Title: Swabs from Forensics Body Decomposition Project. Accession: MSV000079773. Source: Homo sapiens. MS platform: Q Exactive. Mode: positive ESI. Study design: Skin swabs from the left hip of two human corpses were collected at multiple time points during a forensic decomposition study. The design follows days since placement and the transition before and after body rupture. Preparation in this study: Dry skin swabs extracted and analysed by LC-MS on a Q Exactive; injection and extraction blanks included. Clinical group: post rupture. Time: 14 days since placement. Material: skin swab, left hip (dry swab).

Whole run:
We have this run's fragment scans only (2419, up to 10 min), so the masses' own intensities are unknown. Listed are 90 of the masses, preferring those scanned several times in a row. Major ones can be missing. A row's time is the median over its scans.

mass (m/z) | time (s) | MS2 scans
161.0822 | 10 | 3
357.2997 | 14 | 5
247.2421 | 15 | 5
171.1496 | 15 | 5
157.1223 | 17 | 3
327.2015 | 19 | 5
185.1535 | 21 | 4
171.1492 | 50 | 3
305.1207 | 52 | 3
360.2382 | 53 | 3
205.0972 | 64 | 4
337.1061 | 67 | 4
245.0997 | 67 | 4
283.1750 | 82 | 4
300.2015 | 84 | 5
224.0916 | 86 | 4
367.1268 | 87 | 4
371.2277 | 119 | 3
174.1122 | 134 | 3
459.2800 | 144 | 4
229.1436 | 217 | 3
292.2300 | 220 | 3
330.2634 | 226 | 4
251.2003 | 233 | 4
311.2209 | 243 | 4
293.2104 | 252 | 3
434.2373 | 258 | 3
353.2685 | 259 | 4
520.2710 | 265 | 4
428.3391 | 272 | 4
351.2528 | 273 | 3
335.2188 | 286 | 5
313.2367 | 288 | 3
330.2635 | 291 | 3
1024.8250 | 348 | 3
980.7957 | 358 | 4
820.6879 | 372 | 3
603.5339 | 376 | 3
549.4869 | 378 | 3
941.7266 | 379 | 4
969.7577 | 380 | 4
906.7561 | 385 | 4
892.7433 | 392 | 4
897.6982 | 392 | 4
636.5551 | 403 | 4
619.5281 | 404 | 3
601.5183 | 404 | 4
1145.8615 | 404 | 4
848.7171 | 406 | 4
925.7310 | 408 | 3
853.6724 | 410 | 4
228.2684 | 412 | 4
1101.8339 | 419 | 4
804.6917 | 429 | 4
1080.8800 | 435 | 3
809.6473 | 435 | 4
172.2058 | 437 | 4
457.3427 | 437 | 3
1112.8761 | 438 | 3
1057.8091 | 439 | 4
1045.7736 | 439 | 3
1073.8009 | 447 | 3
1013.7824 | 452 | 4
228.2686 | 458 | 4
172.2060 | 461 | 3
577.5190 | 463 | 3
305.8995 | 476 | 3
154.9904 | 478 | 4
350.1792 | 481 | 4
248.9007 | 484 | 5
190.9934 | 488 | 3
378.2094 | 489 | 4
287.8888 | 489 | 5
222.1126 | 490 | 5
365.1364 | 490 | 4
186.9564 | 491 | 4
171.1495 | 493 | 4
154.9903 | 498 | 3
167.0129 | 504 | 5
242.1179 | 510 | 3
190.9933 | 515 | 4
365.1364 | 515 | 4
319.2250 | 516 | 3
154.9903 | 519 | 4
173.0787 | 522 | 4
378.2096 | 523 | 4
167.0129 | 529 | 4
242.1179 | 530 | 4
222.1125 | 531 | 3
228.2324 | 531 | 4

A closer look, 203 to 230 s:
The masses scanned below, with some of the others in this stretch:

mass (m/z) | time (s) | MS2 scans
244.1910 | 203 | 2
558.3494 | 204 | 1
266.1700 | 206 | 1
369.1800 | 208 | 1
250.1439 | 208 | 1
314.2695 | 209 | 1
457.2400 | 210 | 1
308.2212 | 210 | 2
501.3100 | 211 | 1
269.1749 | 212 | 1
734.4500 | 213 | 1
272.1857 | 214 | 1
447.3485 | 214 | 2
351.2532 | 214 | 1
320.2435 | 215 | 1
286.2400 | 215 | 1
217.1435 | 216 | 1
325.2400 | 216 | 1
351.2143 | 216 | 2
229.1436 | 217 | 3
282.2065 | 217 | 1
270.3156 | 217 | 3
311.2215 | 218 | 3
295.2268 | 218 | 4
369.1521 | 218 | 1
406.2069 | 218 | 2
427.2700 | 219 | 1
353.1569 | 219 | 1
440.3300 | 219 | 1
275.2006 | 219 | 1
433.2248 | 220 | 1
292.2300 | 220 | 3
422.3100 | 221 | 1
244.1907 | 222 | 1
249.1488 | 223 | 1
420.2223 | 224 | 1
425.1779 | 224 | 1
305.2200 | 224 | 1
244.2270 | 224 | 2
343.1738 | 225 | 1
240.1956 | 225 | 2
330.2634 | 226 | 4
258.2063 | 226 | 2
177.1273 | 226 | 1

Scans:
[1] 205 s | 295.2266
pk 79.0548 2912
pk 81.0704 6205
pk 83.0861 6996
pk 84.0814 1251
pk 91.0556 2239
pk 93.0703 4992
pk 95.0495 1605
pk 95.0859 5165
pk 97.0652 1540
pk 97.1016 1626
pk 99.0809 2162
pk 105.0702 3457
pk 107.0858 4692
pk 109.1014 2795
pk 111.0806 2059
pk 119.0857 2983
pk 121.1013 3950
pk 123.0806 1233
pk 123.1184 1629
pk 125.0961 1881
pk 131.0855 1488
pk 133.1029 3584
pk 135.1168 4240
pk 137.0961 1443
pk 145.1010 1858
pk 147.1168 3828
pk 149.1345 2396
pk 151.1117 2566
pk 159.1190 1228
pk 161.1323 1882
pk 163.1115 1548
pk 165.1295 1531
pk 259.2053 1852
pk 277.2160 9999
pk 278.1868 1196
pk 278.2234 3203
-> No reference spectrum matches. No confident formula. Neutral losses: H2O to 277.2160. By mass alone: 161.1323 C12H17+, 147.1168 C11H15+, 135.1168 C10H15+, 119.0857 C9H11+, 109.1014 C8H13+, 107.0858 C8H11+, 105.0702 C8H9+, 99.0809 C6H11O+, 97.1016 C7H13+, 97.0652 C6H9O+, 95.0859 C7H11+, 95.0495 C6H7O+, 93.0703 C7H9+, 84.0814 C5H10N+, 83.0861 C6H11+, 81.0704 C6H9+, 79.0548 C6H7+.

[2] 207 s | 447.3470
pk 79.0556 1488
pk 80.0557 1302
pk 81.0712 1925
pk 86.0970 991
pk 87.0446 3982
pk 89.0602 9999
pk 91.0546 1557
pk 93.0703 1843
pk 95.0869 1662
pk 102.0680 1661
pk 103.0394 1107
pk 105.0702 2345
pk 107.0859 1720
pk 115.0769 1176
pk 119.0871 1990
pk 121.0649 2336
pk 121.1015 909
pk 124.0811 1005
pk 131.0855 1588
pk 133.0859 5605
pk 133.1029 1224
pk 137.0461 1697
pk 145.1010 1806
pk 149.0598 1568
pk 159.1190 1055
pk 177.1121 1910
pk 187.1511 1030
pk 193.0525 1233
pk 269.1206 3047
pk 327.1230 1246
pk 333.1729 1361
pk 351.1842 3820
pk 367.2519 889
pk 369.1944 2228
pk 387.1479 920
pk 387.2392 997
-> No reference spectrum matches. No confident formula. By mass alone: 145.1010 C11H13+, 137.0461 C5H5N4O+, 131.0855 C10H11+, 107.0859 C8H11+, 105.0702 C8H9+, 103.0394 C4H7O3+, 93.0703 C7H9+, 91.0546 C7H7+, 89.0602 C4H9O2+, 87.0446 C4H7O2+, 86.0970 C5H12N+. Commonly read as 91.0546 (benzyl or tropylium), 89.0602 (polyethylene glycol unit), though other structures fit.

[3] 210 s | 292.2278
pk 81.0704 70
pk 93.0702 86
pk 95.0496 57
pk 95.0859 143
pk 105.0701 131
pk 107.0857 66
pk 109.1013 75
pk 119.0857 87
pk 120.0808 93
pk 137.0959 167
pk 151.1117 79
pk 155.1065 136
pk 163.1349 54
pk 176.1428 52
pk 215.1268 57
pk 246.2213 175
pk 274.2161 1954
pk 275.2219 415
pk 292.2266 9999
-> Composition C18H30NO2+; not identified further. Estimated probability 0.99.
Peak assignments: 93.0702 C7H9+; 95.0859 C7H11+; 105.0701 C8H9+; 119.0857 C9H11+; 120.0808 C8H10N+; 137.0959 C9H13O+; 151.1117 C10H15O+; 155.1065 C9H15O2+; 246.2213 C17H28N+ (loss of CH2O2); 274.2161 C18H28NO+ (loss of H2O); 292.2266 C18H30NO2+ precursor

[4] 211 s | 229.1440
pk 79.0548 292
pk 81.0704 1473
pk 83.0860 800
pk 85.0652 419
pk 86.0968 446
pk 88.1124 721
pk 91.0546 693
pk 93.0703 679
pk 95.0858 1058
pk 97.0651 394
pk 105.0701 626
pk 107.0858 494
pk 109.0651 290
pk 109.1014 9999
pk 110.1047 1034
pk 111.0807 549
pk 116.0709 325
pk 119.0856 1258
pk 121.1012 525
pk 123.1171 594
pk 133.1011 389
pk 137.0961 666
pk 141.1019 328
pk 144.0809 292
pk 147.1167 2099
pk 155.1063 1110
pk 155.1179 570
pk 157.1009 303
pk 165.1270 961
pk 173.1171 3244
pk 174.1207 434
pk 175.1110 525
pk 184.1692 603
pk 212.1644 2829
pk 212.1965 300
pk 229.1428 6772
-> Ion C12H21O4+, likely [M+H]+ of C12H20O4; structure open. Estimated probability 0.87.
Peak assignments: 81.0704 C6H9+; 83.0860 C6H11+; 85.0652 C5H9O+; 91.0546 C7H7+; 93.0703 C7H9+; 95.0858 C7H11+; 105.0701 C8H9+; 107.0858 C8H11+; 109.1014 C8H13+; 111.0807 C7H11O+; 119.0856 C9H11+; 123.1171 C9H15+; 137.0961 C9H13O+ (loss of C3H8O3); 147.1167 C11H15+; 155.1063 C9H15O2+ (loss of C3H6O2); 165.1270 C11H17O+ (loss of CH2O2 + H2O); 173.1171 C9H17O3+ (loss of C3H4O); 229.1428 C12H21O4+ precursor

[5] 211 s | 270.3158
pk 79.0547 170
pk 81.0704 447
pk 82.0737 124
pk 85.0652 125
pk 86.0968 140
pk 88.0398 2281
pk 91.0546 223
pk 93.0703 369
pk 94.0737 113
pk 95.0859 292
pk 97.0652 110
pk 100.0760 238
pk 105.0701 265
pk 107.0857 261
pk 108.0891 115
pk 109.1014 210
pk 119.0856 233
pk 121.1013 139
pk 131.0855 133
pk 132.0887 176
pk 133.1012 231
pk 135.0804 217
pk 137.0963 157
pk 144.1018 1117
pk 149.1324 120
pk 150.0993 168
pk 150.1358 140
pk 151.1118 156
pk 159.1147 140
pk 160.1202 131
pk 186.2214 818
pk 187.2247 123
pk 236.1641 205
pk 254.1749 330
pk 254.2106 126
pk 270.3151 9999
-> Ion formula probably C18H40N+. This spectrum alone may not be enough to confirm it.

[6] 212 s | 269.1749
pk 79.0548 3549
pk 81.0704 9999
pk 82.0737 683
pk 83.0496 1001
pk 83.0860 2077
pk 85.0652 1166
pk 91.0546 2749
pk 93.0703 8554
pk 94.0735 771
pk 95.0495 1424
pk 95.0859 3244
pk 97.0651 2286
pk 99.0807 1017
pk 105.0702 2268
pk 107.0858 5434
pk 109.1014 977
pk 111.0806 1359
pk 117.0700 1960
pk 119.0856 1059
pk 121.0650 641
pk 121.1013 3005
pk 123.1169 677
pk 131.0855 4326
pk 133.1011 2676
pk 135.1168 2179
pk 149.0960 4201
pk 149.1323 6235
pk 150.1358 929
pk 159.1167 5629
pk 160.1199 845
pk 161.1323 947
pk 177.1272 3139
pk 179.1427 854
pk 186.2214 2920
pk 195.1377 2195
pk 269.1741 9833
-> Composition C15H25O4+; not identified further. Estimated probability 1.00.
Peak assignments: 79.0548 C6H7+; 81.0704 C6H9+; 83.0496 C5H7O+; 83.0860 C6H11+; 85.0652 C5H9O+; 91.0546 C7H7+; 93.0703 C7H9+; 95.0495 C6H7O+; 95.0859 C7H11+; 97.0651 C6H9O+; 99.0807 C6H11O+; 105.0702 C8H9+; 107.0858 C8H11+; 109.1014 C8H13+; 111.0806 C7H11O+; 117.0700 C9H9+; 119.0856 C9H11+; 121.0650 C8H9O+; 123.1169 C9H15+; 131.0855 C10H11+; 135.1168 C10H15+; 149.0960 C10H13O+; 149.1323 C11H17+; 159.1167 C12H15+; 161.1323 C12H17+; 177.1272 C12H17O+ (loss of C3H8O3); 179.1427 C12H19O+ (loss of C3H6O3); 195.1377 C12H19O2+ (loss of C3H6O2); 269.1741 C15H25O4+ precursor

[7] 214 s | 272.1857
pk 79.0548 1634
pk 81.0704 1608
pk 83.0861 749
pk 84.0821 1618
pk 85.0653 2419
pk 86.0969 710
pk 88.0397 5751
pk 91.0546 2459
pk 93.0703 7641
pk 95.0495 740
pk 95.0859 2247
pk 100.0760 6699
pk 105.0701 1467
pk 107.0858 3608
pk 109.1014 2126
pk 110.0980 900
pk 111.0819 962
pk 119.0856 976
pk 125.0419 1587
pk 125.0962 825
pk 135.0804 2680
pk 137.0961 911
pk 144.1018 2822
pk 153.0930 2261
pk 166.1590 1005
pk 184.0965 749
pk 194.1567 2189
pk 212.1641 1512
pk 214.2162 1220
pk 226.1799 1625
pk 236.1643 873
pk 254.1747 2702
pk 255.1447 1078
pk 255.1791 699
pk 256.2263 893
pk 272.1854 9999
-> Ion formula probably C14H26NO4+. Estimated probability 0.74.
Peak assignments: 79.0548 C6H7+; 81.0704 C6H9+; 83.0861 C6H11+; 85.0653 C5H9O+; 86.0969 C5H12N+; 88.0397 C3H6NO2+; 91.0546 C7H7+; 93.0703 C7H9+; 95.0495 C6H7O+; 95.0859 C7H11+; 100.0760 C5H10NO+; 105.0701 C8H9+; 107.0858 C8H11+; 109.1014 C8H13+; 119.0856 C9H11+; 125.0962 C8H13O+; 135.0804 C9H11O+; 137.0961 C9H13O+; 144.1018 C7H14NO2+; 166.1590 C11H20N+; 184.0965 C9H14NO3+ (loss of C5H12O); 212.1641 C12H22NO2+ (loss of C2H4O2); 226.1799 C13H24NO2+ (loss of CH2O2); 236.1643 C14H22NO2+ (loss of 2 H2O); 254.1747 C14H24NO3+ (loss of H2O); 272.1854 C14H26NO4+ precursor

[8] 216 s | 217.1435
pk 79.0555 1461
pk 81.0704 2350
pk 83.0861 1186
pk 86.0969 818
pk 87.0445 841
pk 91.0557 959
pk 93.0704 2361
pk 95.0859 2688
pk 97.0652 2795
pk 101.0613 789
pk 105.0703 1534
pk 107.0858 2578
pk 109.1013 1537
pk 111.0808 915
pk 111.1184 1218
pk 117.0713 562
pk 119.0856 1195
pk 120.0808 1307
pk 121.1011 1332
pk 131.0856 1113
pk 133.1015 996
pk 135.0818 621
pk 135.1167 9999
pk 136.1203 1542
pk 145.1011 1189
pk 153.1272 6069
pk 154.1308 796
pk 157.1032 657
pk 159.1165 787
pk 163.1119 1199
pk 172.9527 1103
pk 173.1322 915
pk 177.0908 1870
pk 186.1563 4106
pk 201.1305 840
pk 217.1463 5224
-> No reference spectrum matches. No confident formula. Neutral losses: 3 H2O to 163.1119, CH2O2 + H2O to 153.1272. By mass alone: 120.0808 C8H10N+, 111.0808 C7H11O+, 109.1013 C8H13+, 97.0652 C6H9O+, 95.0859 C7H11+, 87.0445 C4H7O2+, 86.0969 C5H12N+, 83.0861 C6H11+, 81.0704 C6H9+.

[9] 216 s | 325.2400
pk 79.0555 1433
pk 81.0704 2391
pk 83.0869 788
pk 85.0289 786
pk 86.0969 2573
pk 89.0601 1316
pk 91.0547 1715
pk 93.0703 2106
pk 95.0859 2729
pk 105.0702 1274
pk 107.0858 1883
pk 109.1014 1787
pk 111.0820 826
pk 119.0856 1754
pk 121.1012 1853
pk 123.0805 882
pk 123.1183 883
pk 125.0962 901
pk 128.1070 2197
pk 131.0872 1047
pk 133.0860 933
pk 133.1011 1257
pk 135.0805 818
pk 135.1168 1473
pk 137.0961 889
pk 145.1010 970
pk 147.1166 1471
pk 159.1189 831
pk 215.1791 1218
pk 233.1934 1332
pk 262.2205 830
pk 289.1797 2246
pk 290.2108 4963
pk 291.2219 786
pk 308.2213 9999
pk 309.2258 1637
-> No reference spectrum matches. No confident formula. By mass alone: 147.1166 C11H15+, 135.1168 C10H15+, 119.0856 C9H11+, 109.1014 C8H13+, 107.0858 C8H11+, 105.0702 C8H9+, 95.0859 C7H11+, 93.0703 C7H9+, 91.0547 C7H7+, 89.0601 C4H9O2+, 86.0969 C5H12N+, 85.0289 C4H5O2+, 81.0704 C6H9+. Commonly read as 91.0547 (benzyl or tropylium), 86.0969 (leucine or isoleucine immonium), though other structures fit.

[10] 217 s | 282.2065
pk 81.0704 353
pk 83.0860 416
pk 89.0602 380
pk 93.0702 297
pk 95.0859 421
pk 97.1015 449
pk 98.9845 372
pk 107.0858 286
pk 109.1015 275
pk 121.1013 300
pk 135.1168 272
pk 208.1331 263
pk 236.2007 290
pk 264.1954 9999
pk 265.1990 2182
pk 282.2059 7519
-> Composition C16H28NO3+; not identified further. Estimated probability 1.00.
Peak assignments: 83.0860 C6H11+; 95.0859 C7H11+; 97.1015 C7H13+; 264.1954 C16H26NO2+ (loss of H2O); 282.2059 C16H28NO3+ precursor

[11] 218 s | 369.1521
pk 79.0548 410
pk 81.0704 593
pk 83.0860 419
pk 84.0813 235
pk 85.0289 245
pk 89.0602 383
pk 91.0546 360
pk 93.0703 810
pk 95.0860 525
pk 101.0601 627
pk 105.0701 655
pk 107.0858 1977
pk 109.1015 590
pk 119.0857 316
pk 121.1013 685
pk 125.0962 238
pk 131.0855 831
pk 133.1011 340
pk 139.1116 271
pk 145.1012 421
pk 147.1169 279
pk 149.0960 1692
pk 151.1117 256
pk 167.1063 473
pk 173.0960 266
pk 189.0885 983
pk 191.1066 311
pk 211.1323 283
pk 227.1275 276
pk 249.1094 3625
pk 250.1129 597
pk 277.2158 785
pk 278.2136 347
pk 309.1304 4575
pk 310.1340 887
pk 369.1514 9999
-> Composition C16H26NaO8+; not identified further. Another ion of the same compound would help confirm this. Estimated probability 0.92.
Peak assignments: 79.0548 C6H7+; 81.0704 C6H9+; 83.0860 C6H11+; 85.0289 C4H5O2+; 89.0602 C4H9O2+; 91.0546 C7H7+; 93.0703 C7H9+; 95.0860 C7H11+; 101.0601 C5H9O2+; 105.0701 C8H9+; 107.0858 C8H11+; 109.1015 C8H13+; 119.0857 C9H11+; 125.0962 C8H13O+; 131.0855 C10H11+; 139.1116 C9H15O+; 145.1012 C11H13+; 147.1169 C11H15+; 149.0960 C10H13O+; 151.1117 C10H15O+; 167.1063 C10H15O2+; 173.0960 C12H13O+; 189.0885 C10H14NaO2+; 191.1066 C12H15O2+; 211.1323 C12H19O3+; 227.1275 C12H19O4+; 249.1094 C12H18NaO4+; 309.1304 C14H22NaO6+ (loss of C2H4O2); 369.1514 C16H26NaO8+ precursor

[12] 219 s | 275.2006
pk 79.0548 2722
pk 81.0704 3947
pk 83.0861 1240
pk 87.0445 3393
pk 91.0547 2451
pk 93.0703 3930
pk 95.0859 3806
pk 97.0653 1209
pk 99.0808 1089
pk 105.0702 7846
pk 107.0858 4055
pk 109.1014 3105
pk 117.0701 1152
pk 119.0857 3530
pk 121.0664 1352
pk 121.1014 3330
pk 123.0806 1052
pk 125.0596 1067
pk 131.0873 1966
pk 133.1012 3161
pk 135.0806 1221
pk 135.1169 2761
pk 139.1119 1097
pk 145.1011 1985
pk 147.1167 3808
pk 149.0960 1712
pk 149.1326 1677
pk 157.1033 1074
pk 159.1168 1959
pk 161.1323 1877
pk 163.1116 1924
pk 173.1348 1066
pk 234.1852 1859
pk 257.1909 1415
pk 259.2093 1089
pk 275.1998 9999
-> Formula only (level 4): ion C18H27O2+; adduct uncertain.
Peak assignments: 79.0548 C6H7+; 81.0704 C6H9+; 83.0861 C6H11+; 87.0445 C4H7O2+; 91.0547 C7H7+; 93.0703 C7H9+; 95.0859 C7H11+; 97.0653 C6H9O+; 99.0808 C6H11O+; 105.0702 C8H9+; 107.0858 C8H11+; 109.1014 C8H13+; 117.0701 C9H9+; 119.0857 C9H11+; 123.0806 C8H11O+; 125.0596 C7H9O2+; 135.0806 C9H11O+; 135.1169 C10H15+; 139.1119 C9H15O+; 145.1011 C11H13+; 147.1167 C11H15+; 149.0960 C10H13O+; 149.1326 C11H17+; 159.1168 C12H15+; 161.1323 C12H17+; 163.1116 C11H15O+; 257.1909 C18H25O+ (loss of H2O); 275.1998 C18H27O2+ precursor

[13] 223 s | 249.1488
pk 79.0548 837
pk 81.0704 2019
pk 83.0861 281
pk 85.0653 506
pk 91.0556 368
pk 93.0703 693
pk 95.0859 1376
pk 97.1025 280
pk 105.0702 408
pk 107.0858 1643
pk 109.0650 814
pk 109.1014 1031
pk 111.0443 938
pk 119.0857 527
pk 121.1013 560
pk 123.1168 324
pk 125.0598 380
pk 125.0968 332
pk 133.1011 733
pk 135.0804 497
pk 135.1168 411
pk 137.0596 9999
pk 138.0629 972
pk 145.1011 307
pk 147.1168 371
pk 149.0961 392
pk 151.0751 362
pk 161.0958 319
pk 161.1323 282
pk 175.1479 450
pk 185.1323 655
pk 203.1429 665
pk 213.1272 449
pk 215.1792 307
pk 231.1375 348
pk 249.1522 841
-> Ion C15H21O3+, likely [M+H]+ of C15H20O3; structure open. Estimated probability 0.78.
Peak assignments: 79.0548 C6H7+; 81.0704 C6H9+; 85.0653 C5H9O+; 93.0703 C7H9+; 95.0859 C7H11+; 105.0702 C8H9+; 107.0858 C8H11+; 109.0650 C7H9O+; 109.1014 C8H13+; 111.0443 C6H7O2+; 119.0857 C9H11+; 135.0804 C9H11O+; 135.1168 C10H15+; 137.0596 C8H9O2+; 175.1479 C13H19+ (loss of C2H2O3); 185.1323 C14H17+ (loss of CH2O2 + H2O); 203.1429 C14H19O+ (loss of CH2O2); 213.1272 C15H17O+ (loss of 2 H2O)

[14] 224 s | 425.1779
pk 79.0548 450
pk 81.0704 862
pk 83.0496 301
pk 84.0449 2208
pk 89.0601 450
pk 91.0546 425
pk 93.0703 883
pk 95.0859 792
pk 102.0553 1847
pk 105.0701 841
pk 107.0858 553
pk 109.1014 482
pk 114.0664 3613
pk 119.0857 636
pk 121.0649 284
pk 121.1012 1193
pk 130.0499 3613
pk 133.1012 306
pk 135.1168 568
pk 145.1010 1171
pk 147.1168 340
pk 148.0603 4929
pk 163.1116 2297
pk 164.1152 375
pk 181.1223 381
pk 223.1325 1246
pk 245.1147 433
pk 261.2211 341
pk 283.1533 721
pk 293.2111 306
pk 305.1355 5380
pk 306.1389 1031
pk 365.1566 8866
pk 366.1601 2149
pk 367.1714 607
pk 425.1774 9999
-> Ion C19H30NaO9+, likely [M+Na]+ of C19H30O9; structure open. Estimated probability 0.98.
Peak assignments: 79.0548 C6H7+; 81.0704 C6H9+; 89.0601 C4H9O2+; 91.0546 C7H7+; 93.0703 C7H9+; 95.0859 C7H11+; 105.0701 C8H9+; 107.0858 C8H11+; 109.1014 C8H13+; 119.0857 C9H11+; 135.1168 C10H15+; 145.1010 C11H13+; 163.1116 C11H15O+; 181.1223 C11H17O2+; 223.1325 C13H19O3+; 245.1147 C13H18NaO3+; 305.1355 C15H22NaO5+; 365.1566 C17H26NaO7+ (loss of C2H4O2); 425.1774 C19H30NaO9+ precursor

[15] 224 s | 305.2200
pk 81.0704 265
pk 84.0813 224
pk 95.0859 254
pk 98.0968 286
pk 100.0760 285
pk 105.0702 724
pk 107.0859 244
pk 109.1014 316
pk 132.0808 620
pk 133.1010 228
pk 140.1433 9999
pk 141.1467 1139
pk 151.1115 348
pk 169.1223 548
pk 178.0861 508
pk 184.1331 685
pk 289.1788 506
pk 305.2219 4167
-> Ion C18H29N2O2+, likely [M+H]+ of C18H28N2O2; structure open. Estimated probability 0.89.
Peak assignments: 105.0702 C8H9+; 132.0808 C9H10N+; 140.1433 C9H18N+; 169.1223 C10H17O2+; 178.0861 C10H12NO2+; 184.1331 C10H18NO2+; 305.2219 C18H29N2O2+ precursor
Chance of each structure for C18H28N2O2 [M+H]+: CCCCN1CCCCC1C(=O)Nc1c(C)cc(O)cc1C (0.22); CCCC[N+]1([O-])CCCCC1C(=O)Nc1c(C)cccc1C (0.03); other (0.75)

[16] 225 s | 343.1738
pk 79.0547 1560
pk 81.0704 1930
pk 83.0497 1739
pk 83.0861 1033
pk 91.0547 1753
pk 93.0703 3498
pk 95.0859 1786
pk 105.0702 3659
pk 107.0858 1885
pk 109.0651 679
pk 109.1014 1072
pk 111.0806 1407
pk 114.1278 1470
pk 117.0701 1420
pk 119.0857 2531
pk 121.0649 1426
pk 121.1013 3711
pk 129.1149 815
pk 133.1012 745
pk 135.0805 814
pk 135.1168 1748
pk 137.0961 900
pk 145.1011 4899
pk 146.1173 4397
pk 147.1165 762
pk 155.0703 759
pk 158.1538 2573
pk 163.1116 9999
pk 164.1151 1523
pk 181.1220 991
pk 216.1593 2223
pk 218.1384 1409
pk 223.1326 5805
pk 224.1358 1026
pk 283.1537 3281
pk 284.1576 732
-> Ion C17H27O7+, likely [M+H]+ of C17H26O7; structure open. Estimated probability 0.99. Class: Carboxylic acids and derivatives.
Peak assignments: 79.0547 C6H7+; 81.0704 C6H9+; 83.0497 C5H7O+; 83.0861 C6H11+; 91.0547 C7H7+; 93.0703 C7H9+; 95.0859 C7H11+; 105.0702 C8H9+; 107.0858 C8H11+; 109.0651 C7H9O+; 109.1014 C8H13+; 111.0806 C7H11O+; 117.0701 C9H9+; 119.0857 C9H11+; 121.0649 C8H9O+; 135.0805 C9H11O+; 135.1168 C10H15+; 137.0961 C9H13O+; 145.1011 C11H13+; 147.1165 C11H15+; 155.0703 C8H11O3+; 163.1116 C11H15O+; 181.1220 C11H17O2+; 223.1326 C13H19O3+; 283.1537 C15H23O5+ (loss of C2H4O2)

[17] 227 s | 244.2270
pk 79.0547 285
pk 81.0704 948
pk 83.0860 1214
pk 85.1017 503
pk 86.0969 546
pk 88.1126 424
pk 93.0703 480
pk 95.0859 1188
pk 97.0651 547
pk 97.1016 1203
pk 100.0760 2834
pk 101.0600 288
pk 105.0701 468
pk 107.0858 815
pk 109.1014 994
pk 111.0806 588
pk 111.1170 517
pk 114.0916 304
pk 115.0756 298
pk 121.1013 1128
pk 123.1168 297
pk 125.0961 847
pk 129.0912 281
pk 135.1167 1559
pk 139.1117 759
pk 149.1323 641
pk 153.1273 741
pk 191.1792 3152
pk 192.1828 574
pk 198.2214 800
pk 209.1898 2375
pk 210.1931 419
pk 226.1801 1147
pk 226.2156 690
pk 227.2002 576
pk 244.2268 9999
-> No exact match. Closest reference: FA 14:1 ([M+H]+ 227.2006), shifted by +17.0265 (+H3N). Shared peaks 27, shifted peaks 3. Ion formula C14H30NO2+. The formula is firmer than the structure.
Peak assignments: 79.0547 C6H7+; 81.0704 C6H9+; 83.0860 C6H11+; 85.1017 C6H13+; 86.0969 C5H12N+; 88.1126 C5H14N+; 93.0703 C7H9+; 95.0859 C7H11+; 97.0651 C6H9O+; 97.1016 C7H13+; 100.0760 C5H10NO+; 107.0858 C8H11+; 109.1014 C8H13+; 111.0806 C7H11O+; 111.1170 C8H15+; 114.0916 C6H12NO+; 115.0756 C6H11O2+; 123.1168 C9H15+; 125.0961 C8H13O+; 129.0912 C7H13O2+; 149.1323 C11H17+; 191.1792 C14H23+ (loss of 2 H2O + NH3); 209.1898 C14H25O+ (loss of H2O + NH3); 244.2268 C14H30NO2+ precursor

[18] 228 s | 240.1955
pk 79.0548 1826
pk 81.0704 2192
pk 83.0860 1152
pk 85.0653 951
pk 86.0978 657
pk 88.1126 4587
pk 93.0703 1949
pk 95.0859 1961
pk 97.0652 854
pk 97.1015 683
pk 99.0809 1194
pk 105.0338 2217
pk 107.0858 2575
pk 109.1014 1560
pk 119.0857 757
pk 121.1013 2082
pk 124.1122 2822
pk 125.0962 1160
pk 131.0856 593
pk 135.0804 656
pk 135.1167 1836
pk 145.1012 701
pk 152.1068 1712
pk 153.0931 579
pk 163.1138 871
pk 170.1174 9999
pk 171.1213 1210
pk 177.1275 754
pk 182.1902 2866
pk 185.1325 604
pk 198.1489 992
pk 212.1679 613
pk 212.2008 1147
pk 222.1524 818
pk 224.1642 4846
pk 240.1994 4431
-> Composition C14H26NO2+; not identified further. Estimated probability 0.97.
Peak assignments: 79.0548 C6H7+; 81.0704 C6H9+; 83.0860 C6H11+; 85.0653 C5H9O+; 88.1126 C5H14N+; 93.0703 C7H9+; 95.0859 C7H11+; 97.0652 C6H9O+; 97.1015 C7H13+; 99.0809 C6H11O+; 105.0338 C7H5O+; 107.0858 C8H11+; 109.1014 C8H13+; 119.0857 C9H11+; 124.1122 C8H14N+; 125.0962 C8H13O+; 131.0856 C10H11+; 135.1167 C10H15+; 145.1012 C11H13+; 152.1068 C9H14NO+ (loss of C5H12O); 170.1174 C9H16NO2+ (loss of C5H10); 177.1275 C12H17O+; 182.1902 C12H24N+ (loss of C2H2O2); 198.1489 C11H20NO2+ (loss of C3H6); 212.2008 C13H26NO+ (loss of CO); 224.1642 C13H22NO2+ (loss of CH4)

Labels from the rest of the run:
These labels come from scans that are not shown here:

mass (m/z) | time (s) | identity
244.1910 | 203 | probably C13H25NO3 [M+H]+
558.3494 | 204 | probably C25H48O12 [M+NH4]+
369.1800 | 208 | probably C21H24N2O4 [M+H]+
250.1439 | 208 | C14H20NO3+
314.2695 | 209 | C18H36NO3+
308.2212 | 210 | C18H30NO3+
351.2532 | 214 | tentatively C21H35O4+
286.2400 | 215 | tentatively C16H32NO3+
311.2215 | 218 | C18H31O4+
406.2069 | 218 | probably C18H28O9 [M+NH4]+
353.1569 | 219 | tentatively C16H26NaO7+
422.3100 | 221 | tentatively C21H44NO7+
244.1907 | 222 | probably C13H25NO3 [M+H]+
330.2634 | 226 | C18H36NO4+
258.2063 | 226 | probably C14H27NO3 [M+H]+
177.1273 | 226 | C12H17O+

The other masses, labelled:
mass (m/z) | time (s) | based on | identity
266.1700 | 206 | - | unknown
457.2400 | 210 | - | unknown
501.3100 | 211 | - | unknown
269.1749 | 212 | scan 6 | C15H25O4+
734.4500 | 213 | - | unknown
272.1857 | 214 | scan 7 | tentatively C14H26NO4+
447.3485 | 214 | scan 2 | unknown
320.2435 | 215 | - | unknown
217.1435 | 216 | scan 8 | unknown
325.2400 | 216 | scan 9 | unknown
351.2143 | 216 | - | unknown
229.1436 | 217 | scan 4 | probably C12H20O4 [M+H]+
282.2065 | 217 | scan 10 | C16H28NO3+
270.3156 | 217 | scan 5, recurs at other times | tentatively C18H40N+ (perhaps background, or a peak's tail)
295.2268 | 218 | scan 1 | unknown
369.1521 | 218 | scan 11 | probably C16H26NaO8+
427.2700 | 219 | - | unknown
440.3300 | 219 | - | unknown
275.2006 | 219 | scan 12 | C18H27O2+
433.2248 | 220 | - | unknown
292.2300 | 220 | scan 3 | C18H30NO2+
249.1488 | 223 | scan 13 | probably C15H20O3 [M+H]+
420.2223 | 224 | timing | probably [M+NH4]+ of the molecule that gives 425.1779 (C19H30O9)
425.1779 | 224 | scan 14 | probably C19H30O9 [M+Na]+
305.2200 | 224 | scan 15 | probably C18H28N2O2 [M+H]+
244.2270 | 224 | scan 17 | C14H30NO2+
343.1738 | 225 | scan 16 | probably C17H26O7 [M+H]+
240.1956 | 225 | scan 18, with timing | probably [M+H-H2O]+ of the molecule that gives 258.2063 (C14H27NO3)

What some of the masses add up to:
- At 224 s, 2 masses probably come from one molecule, C19H30O9: 425.1779 [M+Na]+ and 420.2223 [M+NH4]+.
- At 226 s, 2 masses probably come from one molecule, C14H27NO3: 258.2063 [M+H]+ and 240.1956 [M+H-H2O]+.